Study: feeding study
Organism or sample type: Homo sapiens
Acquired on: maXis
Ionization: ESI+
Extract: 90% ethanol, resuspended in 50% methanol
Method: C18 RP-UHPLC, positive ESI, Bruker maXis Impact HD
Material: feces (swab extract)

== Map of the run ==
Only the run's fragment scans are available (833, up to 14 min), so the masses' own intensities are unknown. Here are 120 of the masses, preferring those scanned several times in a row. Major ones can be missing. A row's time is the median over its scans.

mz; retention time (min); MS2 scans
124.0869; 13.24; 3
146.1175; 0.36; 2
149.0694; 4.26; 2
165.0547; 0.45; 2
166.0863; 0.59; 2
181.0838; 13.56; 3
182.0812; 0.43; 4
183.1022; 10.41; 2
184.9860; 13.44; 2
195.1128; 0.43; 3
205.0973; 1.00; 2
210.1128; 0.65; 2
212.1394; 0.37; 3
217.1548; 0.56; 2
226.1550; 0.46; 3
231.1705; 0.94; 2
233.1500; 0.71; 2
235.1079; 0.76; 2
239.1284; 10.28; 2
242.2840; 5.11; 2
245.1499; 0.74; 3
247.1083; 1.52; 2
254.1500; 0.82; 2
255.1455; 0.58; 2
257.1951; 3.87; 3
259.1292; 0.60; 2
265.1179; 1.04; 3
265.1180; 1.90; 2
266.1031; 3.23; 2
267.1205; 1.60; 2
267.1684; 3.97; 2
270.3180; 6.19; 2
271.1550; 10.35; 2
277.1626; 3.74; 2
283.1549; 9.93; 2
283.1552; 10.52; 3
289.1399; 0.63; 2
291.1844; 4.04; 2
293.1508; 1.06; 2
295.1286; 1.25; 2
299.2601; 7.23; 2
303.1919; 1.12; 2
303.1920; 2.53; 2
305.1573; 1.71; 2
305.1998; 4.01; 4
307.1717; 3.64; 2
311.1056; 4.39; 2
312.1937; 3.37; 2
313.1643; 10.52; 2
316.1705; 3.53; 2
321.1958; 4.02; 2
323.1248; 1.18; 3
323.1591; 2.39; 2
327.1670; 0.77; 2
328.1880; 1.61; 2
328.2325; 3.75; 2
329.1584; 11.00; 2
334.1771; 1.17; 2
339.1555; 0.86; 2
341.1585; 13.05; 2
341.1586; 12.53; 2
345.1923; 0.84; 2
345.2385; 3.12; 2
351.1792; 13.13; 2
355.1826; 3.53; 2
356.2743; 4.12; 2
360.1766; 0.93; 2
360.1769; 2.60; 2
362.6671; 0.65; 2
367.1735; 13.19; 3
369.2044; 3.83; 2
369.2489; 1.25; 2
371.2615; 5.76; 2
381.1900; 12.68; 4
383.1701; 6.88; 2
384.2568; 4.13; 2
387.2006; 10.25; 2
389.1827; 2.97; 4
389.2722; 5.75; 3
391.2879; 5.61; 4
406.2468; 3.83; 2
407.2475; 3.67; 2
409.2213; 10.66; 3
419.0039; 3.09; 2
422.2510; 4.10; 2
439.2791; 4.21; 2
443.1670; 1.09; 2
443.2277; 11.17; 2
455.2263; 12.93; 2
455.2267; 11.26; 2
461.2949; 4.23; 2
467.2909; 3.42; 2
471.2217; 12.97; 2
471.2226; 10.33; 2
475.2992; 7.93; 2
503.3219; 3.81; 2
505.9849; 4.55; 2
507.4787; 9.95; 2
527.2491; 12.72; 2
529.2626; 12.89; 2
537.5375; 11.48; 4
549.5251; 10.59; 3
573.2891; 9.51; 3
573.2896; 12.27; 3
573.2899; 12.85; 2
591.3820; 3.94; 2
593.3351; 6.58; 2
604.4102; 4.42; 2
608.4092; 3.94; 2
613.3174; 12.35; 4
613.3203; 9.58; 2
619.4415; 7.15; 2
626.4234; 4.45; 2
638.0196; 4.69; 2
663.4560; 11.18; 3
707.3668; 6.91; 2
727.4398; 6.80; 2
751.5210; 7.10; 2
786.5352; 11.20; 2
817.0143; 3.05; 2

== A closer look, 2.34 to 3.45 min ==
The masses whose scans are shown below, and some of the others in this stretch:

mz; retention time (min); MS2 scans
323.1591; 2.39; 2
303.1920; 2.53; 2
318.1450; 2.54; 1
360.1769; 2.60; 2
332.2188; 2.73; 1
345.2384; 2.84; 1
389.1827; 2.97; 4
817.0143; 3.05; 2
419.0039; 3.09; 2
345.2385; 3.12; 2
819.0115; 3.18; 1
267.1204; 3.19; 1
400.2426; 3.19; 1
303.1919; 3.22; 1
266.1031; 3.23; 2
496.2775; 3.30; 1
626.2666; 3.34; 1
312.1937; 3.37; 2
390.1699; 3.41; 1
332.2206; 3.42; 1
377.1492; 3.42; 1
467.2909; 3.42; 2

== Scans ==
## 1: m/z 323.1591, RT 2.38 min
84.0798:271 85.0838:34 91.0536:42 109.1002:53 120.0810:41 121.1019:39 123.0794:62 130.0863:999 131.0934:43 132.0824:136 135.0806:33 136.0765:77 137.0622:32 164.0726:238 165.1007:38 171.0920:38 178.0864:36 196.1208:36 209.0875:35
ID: Likely formula C16H22N2O5 ([M+H]+, ion C16H23N2O5+). Class: Carboxylic acids and derivatives.
Structure candidates for C16H22N2O5 [M+H]+, most likely first: CC(C)C(NCC(=O)O)C(=O)NC(Cc1ccccc1)C(=O)O (in silico) (14%); CC(C)C(NCC(=O)NC(Cc1ccccc1)C(=O)O)C(=O)O (in silico) (3%); not listed (83%)
Peak assignments: 164.0726 = C9H10NO2+; 136.0765 = C8H10NO+; 132.0824 = C9H10N+; 130.0863 = C6H12NO2+; 120.0810 = C8H10N+; 109.1002 = C8H13+; 91.0536 = C7H7+; 84.0798 = C5H10N+

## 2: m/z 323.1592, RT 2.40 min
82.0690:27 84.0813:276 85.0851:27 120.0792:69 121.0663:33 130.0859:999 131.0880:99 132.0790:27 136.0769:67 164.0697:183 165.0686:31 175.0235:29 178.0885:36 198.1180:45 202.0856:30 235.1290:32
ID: Likely formula C16H22N2O5 ([M+H]+, ion C16H23N2O5+). Class: Carboxylic acids and derivatives.
Structure candidates for C16H22N2O5 [M+H]+, most likely first: CC(C)C(NCC(=O)O)C(=O)NC(Cc1ccccc1)C(=O)O (in silico) (14%); CC(C)C(NCC(=O)NC(Cc1ccccc1)C(=O)O)C(=O)O (in silico) (3%); not listed (83%)
Peak assignments: 164.0697 = C9H10NO2+; 136.0769 = C8H10NO+; 130.0859 = C6H12NO2+; 120.0792 = C8H10N+; 84.0813 = C5H10N+

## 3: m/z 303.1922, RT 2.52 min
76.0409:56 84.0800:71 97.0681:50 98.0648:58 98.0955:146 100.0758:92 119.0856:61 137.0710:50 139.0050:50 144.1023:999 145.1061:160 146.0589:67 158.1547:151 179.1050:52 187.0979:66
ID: Likely formula C14H26N2O5 ([M+H]+, ion C14H27N2O5+). Class: Carboxylic acids and derivatives. This scan alone may not settle the call.
Peak assignments: 187.0979 = C9H15O4+; 179.1050 = C11H15O2+; 158.1547 = C9H20NO+; 146.0589 = C9H8NO+; 144.1023 = C7H14NO2+; 137.0710 = C7H9N2O+; 119.0856 = C9H11+; 100.0758 = C5H10NO+; 98.0955 = C6H12N+; 84.0800 = C5H10N+; 76.0409 = C2H6NO2+

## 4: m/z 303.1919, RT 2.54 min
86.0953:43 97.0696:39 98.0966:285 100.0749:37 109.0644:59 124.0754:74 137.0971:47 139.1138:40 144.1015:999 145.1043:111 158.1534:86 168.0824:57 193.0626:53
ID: Likely formula C14H26N2O5 ([M+H]+, ion C14H27N2O5+). Class: Carboxylic acids and derivatives.
Peak assignments: 158.1534 = C9H20NO+; 144.1015 = C7H14NO2+; 137.0971 = C9H13O+; 124.0754 = C7H10NO+; 109.0644 = C7H9O+; 98.0966 = C6H12N+; 86.0953 = C5H12N+

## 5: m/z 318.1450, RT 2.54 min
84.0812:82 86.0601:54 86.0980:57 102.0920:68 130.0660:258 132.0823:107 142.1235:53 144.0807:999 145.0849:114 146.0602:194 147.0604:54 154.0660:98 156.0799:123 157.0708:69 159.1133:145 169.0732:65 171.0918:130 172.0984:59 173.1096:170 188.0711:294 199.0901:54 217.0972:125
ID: Ion formula probably C16H20N3O4+.
Peak assignments: 217.0972 = C12H13N2O2+; 188.0711 = C11H10NO2+; 172.0984 = C8H14NO3+; 171.0918 = C11H11N2+; 159.1133 = C7H15N2O2+; 156.0799 = C11H10N+; 154.0660 = C11H8N+; 146.0602 = C9H8NO+; 144.0807 = C10H10N+; 142.1235 = C8H16NO+; 132.0823 = C9H10N+; 130.0660 = C9H8N+; 102.0920 = C5H12NO+; 86.0980 = C5H12N+; 86.0601 = C4H8NO+; 84.0812 = C5H10N+

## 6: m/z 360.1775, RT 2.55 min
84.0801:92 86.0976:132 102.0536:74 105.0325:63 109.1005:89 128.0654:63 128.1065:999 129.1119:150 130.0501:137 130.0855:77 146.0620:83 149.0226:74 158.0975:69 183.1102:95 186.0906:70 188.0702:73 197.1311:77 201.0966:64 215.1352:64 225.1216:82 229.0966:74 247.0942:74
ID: Likely formula C15H25N3O7 ([M+H]+, ion C15H26N3O7+). This scan alone may not settle the call.
Peak assignments: 229.0966 = C13H13N2O2+; 225.1216 = C11H17N2O3+; 188.0702 = C11H10NO2+; 186.0906 = C12H12NO+; 158.0975 = C11H12N+; 149.0226 = C8H5O3+; 146.0620 = C9H8NO+; 130.0855 = C6H12NO2+; 130.0501 = C5H8NO3+; 128.1065 = C7H14NO+; 109.1005 = C8H13+; 105.0325 = C7H5O+; 102.0536 = C4H8NO2+; 86.0976 = C5H12N+; 84.0801 = C5H10N+

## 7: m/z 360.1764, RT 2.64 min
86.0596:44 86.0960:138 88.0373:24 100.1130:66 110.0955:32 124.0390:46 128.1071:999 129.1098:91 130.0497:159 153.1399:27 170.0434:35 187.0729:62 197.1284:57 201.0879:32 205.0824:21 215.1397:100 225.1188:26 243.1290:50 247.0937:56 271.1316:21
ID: Likely formula C15H25N3O7 ([M+H]+, ion C15H26N3O7+). This scan alone may not settle the call.
Peak assignments: 215.1397 = C10H19N2O3+; 197.1284 = C10H17N2O2+; 187.0729 = C7H11N2O4+; 130.0497 = C5H8NO3+; 128.1071 = C7H14NO+; 124.0390 = C6H6NO2+; 100.1130 = C6H14N+; 86.0960 = C5H12N+; 86.0596 = C4H8NO+

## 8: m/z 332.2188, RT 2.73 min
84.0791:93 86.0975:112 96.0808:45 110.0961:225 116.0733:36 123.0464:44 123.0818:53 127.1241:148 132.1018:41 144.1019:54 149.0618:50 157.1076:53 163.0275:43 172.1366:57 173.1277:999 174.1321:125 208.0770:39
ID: Likely formula C15H29N3O5 ([M+H]+, ion C15H30N3O5+). Class: Carboxylic acids and derivatives.
Peak assignments: 173.1277 = C8H17N2O2+; 144.1019 = C7H14NO2+; 132.1018 = C6H14NO2+; 127.1241 = C7H15N2+; 110.0961 = C7H12N+; 96.0808 = C6H10N+; 86.0975 = C5H12N+; 84.0791 = C5H10N+

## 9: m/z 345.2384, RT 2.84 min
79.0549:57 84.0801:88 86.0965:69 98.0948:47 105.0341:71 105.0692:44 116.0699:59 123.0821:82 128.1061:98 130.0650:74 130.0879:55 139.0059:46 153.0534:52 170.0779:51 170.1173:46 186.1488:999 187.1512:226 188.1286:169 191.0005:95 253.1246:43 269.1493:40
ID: Likely formula C17H32N2O5 ([M+H]+, ion C17H33N2O5+). Class: Carboxylic acids and derivatives.
Peak assignments: 188.1286 = C9H18NO3+; 186.1488 = C10H20NO2+; 170.1173 = C9H16NO2+; 153.0534 = C8H9O3+; 130.0879 = C6H12NO2+; 130.0650 = C9H8N+; 128.1061 = C7H14NO+; 116.0699 = C5H10NO2+; 105.0692 = C8H9+; 105.0341 = C7H5O+; 98.0948 = C6H12N+; 86.0965 = C5H12N+; 84.0801 = C5H10N+; 79.0549 = C6H7+

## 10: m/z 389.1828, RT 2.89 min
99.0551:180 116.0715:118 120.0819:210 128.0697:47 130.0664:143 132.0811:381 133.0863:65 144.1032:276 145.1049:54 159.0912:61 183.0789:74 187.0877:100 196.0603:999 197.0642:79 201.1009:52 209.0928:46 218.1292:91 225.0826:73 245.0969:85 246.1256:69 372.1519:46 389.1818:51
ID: Likely formula C19H24N4O5 ([M+H]+, ion C19H25N4O5+).
Peak assignments: 389.1818 = C19H25N4O5+ (precursor); 372.1519 = C19H22N3O5+; 218.1292 = C12H16N3O+; 209.0928 = C10H13N2O3+; 201.1009 = C12H13N2O+; 196.0603 = C9H10NO4+; 187.0877 = C11H11N2O+; 159.0912 = C10H11N2+; 144.1032 = C7H14NO2+; 132.0811 = C9H10N+; 130.0664 = C9H8N+; 128.0697 = C6H10NO2+; 120.0819 = C8H10N+; 116.0715 = C5H10NO2+; 99.0551 = C4H7N2O+

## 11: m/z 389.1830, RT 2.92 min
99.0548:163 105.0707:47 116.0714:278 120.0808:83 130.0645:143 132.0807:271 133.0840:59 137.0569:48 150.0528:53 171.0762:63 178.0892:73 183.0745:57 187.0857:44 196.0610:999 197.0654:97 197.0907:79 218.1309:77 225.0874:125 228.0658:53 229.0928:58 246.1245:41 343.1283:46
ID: Likely formula C19H24N4O5 ([M+H]+, ion C19H25N4O5+).
Peak assignments: 343.1283 = C18H19N2O5+; 246.1245 = C13H16N3O2+; 229.0928 = C8H13N4O4+; 228.0658 = C13H10NO3+; 225.0874 = C10H13N2O4+; 197.0907 = C9H13N2O3+; 196.0610 = C9H10NO4+; 187.0857 = C11H11N2O+; 171.0762 = C7H11N2O3+; 137.0569 = C3H9N2O4+; 132.0807 = C9H10N+; 130.0645 = C9H8N+; 120.0808 = C8H10N+; 116.0714 = C5H10NO2+; 105.0707 = C8H9+; 99.0548 = C4H7N2O+

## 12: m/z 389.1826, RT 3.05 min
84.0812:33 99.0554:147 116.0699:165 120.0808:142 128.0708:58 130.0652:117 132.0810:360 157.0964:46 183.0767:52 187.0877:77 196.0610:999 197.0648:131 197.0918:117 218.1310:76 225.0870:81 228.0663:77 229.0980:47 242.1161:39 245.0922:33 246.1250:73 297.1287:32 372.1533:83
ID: Likely formula C19H24N4O5 ([M+H]+, ion C19H25N4O5+).
Peak assignments: 372.1533 = C19H22N3O5+; 229.0980 = C13H13N2O2+; 228.0663 = C13H10NO3+; 225.0870 = C10H13N2O4+; 197.0918 = C9H13N2O3+; 196.0610 = C9H10NO4+; 187.0877 = C11H11N2O+; 183.0767 = C8H11N2O3+; 157.0964 = C7H13N2O2+; 132.0810 = C9H10N+; 130.0652 = C9H8N+; 128.0708 = C6H10NO2+; 120.0808 = C8H10N+; 116.0699 = C5H10NO2+; 99.0554 = C4H7N2O+

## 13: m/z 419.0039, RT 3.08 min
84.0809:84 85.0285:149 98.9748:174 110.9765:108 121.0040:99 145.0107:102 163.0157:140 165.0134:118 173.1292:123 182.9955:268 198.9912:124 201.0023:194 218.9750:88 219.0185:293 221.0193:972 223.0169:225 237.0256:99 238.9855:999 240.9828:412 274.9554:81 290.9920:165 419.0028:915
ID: Likely Sucralose, OCC1OC(OC2(CCl)OC(CCl)C(O)C2O)C(O)C(O)C1Cl or a close isomer (C12H19Cl3O8, [M+Na]+). Class: Organooxygen compounds.
Structure candidates for C12H19Cl3O8 [M+Na]+, most likely first: Sucralose, OCC1OC(OC2(CCl)OC(CCl)C(O)C2O)C(O)C(O)C1Cl (30%); OC1C(CCl)OC(OC2(CCl)OC(CCl)C(O)C2O)C(O)C1O (18%); OCC1OC(CCl)(OC2OC(CCl)C(Cl)C(O)C2O)C(O)C1O (12%); OCC1(OC2OC(CCl)C(Cl)C(O)C2O)OC(CCl)C(O)C1O (11%); CC1(OC2OC(CO)C(Cl)C(O)C2O)OC(C(Cl)Cl)C(O)C1O (8%); not listed (21%)
Peak assignments: 419.0028 = C12H19Cl3NaO8+ (precursor); 290.9920 = C9H14Cl3O4+; 240.9828 = C11H7Cl2O2+; 223.0169 = C11H8ClO3+; 145.0107 = C3H6NaO5+; 110.9765 = C3H5Cl2+; 98.9748 = C2H5Cl2+; 85.0285 = C4H5O2+

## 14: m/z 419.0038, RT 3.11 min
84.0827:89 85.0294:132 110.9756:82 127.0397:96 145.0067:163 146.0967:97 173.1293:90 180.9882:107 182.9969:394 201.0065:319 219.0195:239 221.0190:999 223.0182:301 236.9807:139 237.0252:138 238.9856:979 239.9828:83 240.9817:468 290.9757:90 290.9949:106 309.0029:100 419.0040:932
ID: Likely Sucralose, OCC1OC(OC2(CCl)OC(CCl)C(O)C2O)C(O)C(O)C1Cl or a close isomer (C12H19Cl3O8, [M+Na]+). Class: Organooxygen compounds.
Structure candidates for C12H19Cl3O8 [M+Na]+, most likely first: Sucralose, OCC1OC(OC2(CCl)OC(CCl)C(O)C2O)C(O)C(O)C1Cl (30%); OC1C(CCl)OC(OC2(CCl)OC(CCl)C(O)C2O)C(O)C1O (18%); OCC1OC(CCl)(OC2OC(CCl)C(Cl)C(O)C2O)C(O)C1O (12%); OCC1(OC2OC(CCl)C(Cl)C(O)C2O)OC(CCl)C(O)C1O (11%); CC1(OC2OC(CO)C(Cl)C(O)C2O)OC(C(Cl)Cl)C(O)C1O (8%); not listed (21%)
Peak assignments: 419.0040 = C12H19Cl3NaO8+ (precursor); 309.0029 = C9H16Cl3O5+; 290.9949 = C9H14Cl3O4+; 223.0182 = C11H8ClO3+; 127.0397 = C6H7O3+; 110.9756 = C3H5Cl2+; 85.0294 = C4H5O2+

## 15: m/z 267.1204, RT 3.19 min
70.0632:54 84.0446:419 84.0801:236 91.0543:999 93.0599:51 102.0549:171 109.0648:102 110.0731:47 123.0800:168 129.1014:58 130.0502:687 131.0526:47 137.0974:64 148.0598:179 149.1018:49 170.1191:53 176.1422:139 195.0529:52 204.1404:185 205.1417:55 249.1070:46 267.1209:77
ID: Small ions: 102.0549 C4H8NO2+, 84.0801 C5H10N+. Formula: undetermined. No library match.

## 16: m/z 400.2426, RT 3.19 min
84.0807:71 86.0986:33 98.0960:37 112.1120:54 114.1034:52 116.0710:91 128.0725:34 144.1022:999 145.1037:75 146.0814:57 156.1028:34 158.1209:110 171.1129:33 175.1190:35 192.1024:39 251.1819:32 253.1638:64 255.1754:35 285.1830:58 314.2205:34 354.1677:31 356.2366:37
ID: Small ions: 116.0710 C5H10NO2+, 112.1120 C7H14N+, 84.0807 C5H10N+. Formula: undetermined. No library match.

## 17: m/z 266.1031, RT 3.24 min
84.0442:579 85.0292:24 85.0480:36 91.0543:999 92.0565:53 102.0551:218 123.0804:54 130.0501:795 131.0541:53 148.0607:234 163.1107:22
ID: Level 2: N-Phenylacetylglutamic acid | C13H15NO5 | [M+H]+ | O=C(O)CCC(NC(=O)Cc1ccccc1)C(=O)O. Belongs to Organic acids and derivatives / Carboxylic acids and derivatives.
Peak assignments: 148.0607 = C5H10NO4+; 130.0501 = C5H8NO3+; 102.0551 = C4H8NO2+; 91.0543 = C7H7+ benzyl/tropylium; 85.0292 = C4H5O2+; 84.0442 = C4H6NO+

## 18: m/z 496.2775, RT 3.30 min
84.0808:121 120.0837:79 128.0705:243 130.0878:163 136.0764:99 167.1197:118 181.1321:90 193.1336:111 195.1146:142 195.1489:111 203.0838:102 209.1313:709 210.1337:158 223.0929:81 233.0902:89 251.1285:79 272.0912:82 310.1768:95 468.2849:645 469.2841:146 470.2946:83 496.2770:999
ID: Precursor loses CO to 468.2849. Small ions: 167.1197 C9H15N2O+, 84.0808 C5H10N+. Formula: undetermined. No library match.

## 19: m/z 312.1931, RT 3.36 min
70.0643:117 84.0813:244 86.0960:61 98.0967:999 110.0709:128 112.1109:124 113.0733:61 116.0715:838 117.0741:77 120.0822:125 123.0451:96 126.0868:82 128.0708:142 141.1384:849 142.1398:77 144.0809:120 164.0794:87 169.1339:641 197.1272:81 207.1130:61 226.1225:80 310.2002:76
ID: Small ions: 141.1384 C8H17N2+, 116.0715 C5H10NO2+, 112.1109 C7H14N+, 98.0967 C6H12N+, 86.0960 C5H12N+, 84.0813 C5H10N+, 70.0643 C4H8N+. Candidate ion formulas, none certain: C15H26N3O4+, score 0.32. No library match.

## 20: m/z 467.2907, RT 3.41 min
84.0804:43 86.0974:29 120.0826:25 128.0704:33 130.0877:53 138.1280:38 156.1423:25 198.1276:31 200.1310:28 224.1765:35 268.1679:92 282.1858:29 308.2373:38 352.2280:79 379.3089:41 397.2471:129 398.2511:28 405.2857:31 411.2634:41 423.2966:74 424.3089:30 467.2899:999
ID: Precursor loses CO2 to 423.2966. Candidate ion formulas, none certain: C28H39N2O4+, score 0.76. If right, neutral C28H38N2O4, [M+H]+. Under C28H39N2O4+: fragments: 423.2966 C27H39N2O2+, 411.2634 C25H35N2O3+, 397.2471 C24H33N2O3+, 379.3089 C26H39N2+, 352.2280 C23H30NO2+, 308.2373 C22H30N+, 282.1858 C19H24NO+, 268.1679 C18H22NO+, 198.1276 C14H16N+, 138.1280 C9H16N+, 130.0877 C6H12NO2+, 128.0704 C6H10NO2+, 120.0826 C8H10N+, 86.0974 C5H12N+, 84.0804 C5H10N+. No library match.

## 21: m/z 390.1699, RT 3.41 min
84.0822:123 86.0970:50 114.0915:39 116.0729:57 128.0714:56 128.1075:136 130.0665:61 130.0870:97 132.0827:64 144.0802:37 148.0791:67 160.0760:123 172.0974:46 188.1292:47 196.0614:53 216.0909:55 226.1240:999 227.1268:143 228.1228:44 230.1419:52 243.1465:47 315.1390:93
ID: Small ions: 84.0822 C5H10N+. Candidate ion formulas, none certain: C16H28N3O6S+, score 0.10. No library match.

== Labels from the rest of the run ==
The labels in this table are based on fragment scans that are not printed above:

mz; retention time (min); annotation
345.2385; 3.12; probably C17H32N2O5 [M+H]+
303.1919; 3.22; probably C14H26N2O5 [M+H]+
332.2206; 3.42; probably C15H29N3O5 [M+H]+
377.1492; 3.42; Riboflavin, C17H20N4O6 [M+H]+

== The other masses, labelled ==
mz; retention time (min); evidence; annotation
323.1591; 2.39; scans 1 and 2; probably C16H22N2O5 [M+H]+
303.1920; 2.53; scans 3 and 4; probably C14H26N2O5 [M+H]+
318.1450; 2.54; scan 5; tentatively C16H20N3O4+
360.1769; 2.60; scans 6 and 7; probably C15H25N3O7 [M+H]+
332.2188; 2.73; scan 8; probably C15H29N3O5 [M+H]+
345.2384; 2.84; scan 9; probably C17H32N2O5 [M+H]+
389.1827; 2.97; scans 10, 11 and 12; probably C19H24N4O5 [M+H]+
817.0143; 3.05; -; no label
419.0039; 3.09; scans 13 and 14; likely Sucralose or an isomer, C12H19Cl3O8 [M+Na]+
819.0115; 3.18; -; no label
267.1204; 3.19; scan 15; no label
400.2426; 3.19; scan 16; no label
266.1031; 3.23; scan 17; putatively N-Phenylacetylglutamic acid, C13H15NO5 [M+H]+
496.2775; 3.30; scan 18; no label
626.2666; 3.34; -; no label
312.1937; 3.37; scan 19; no label
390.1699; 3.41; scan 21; no label
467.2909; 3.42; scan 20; no label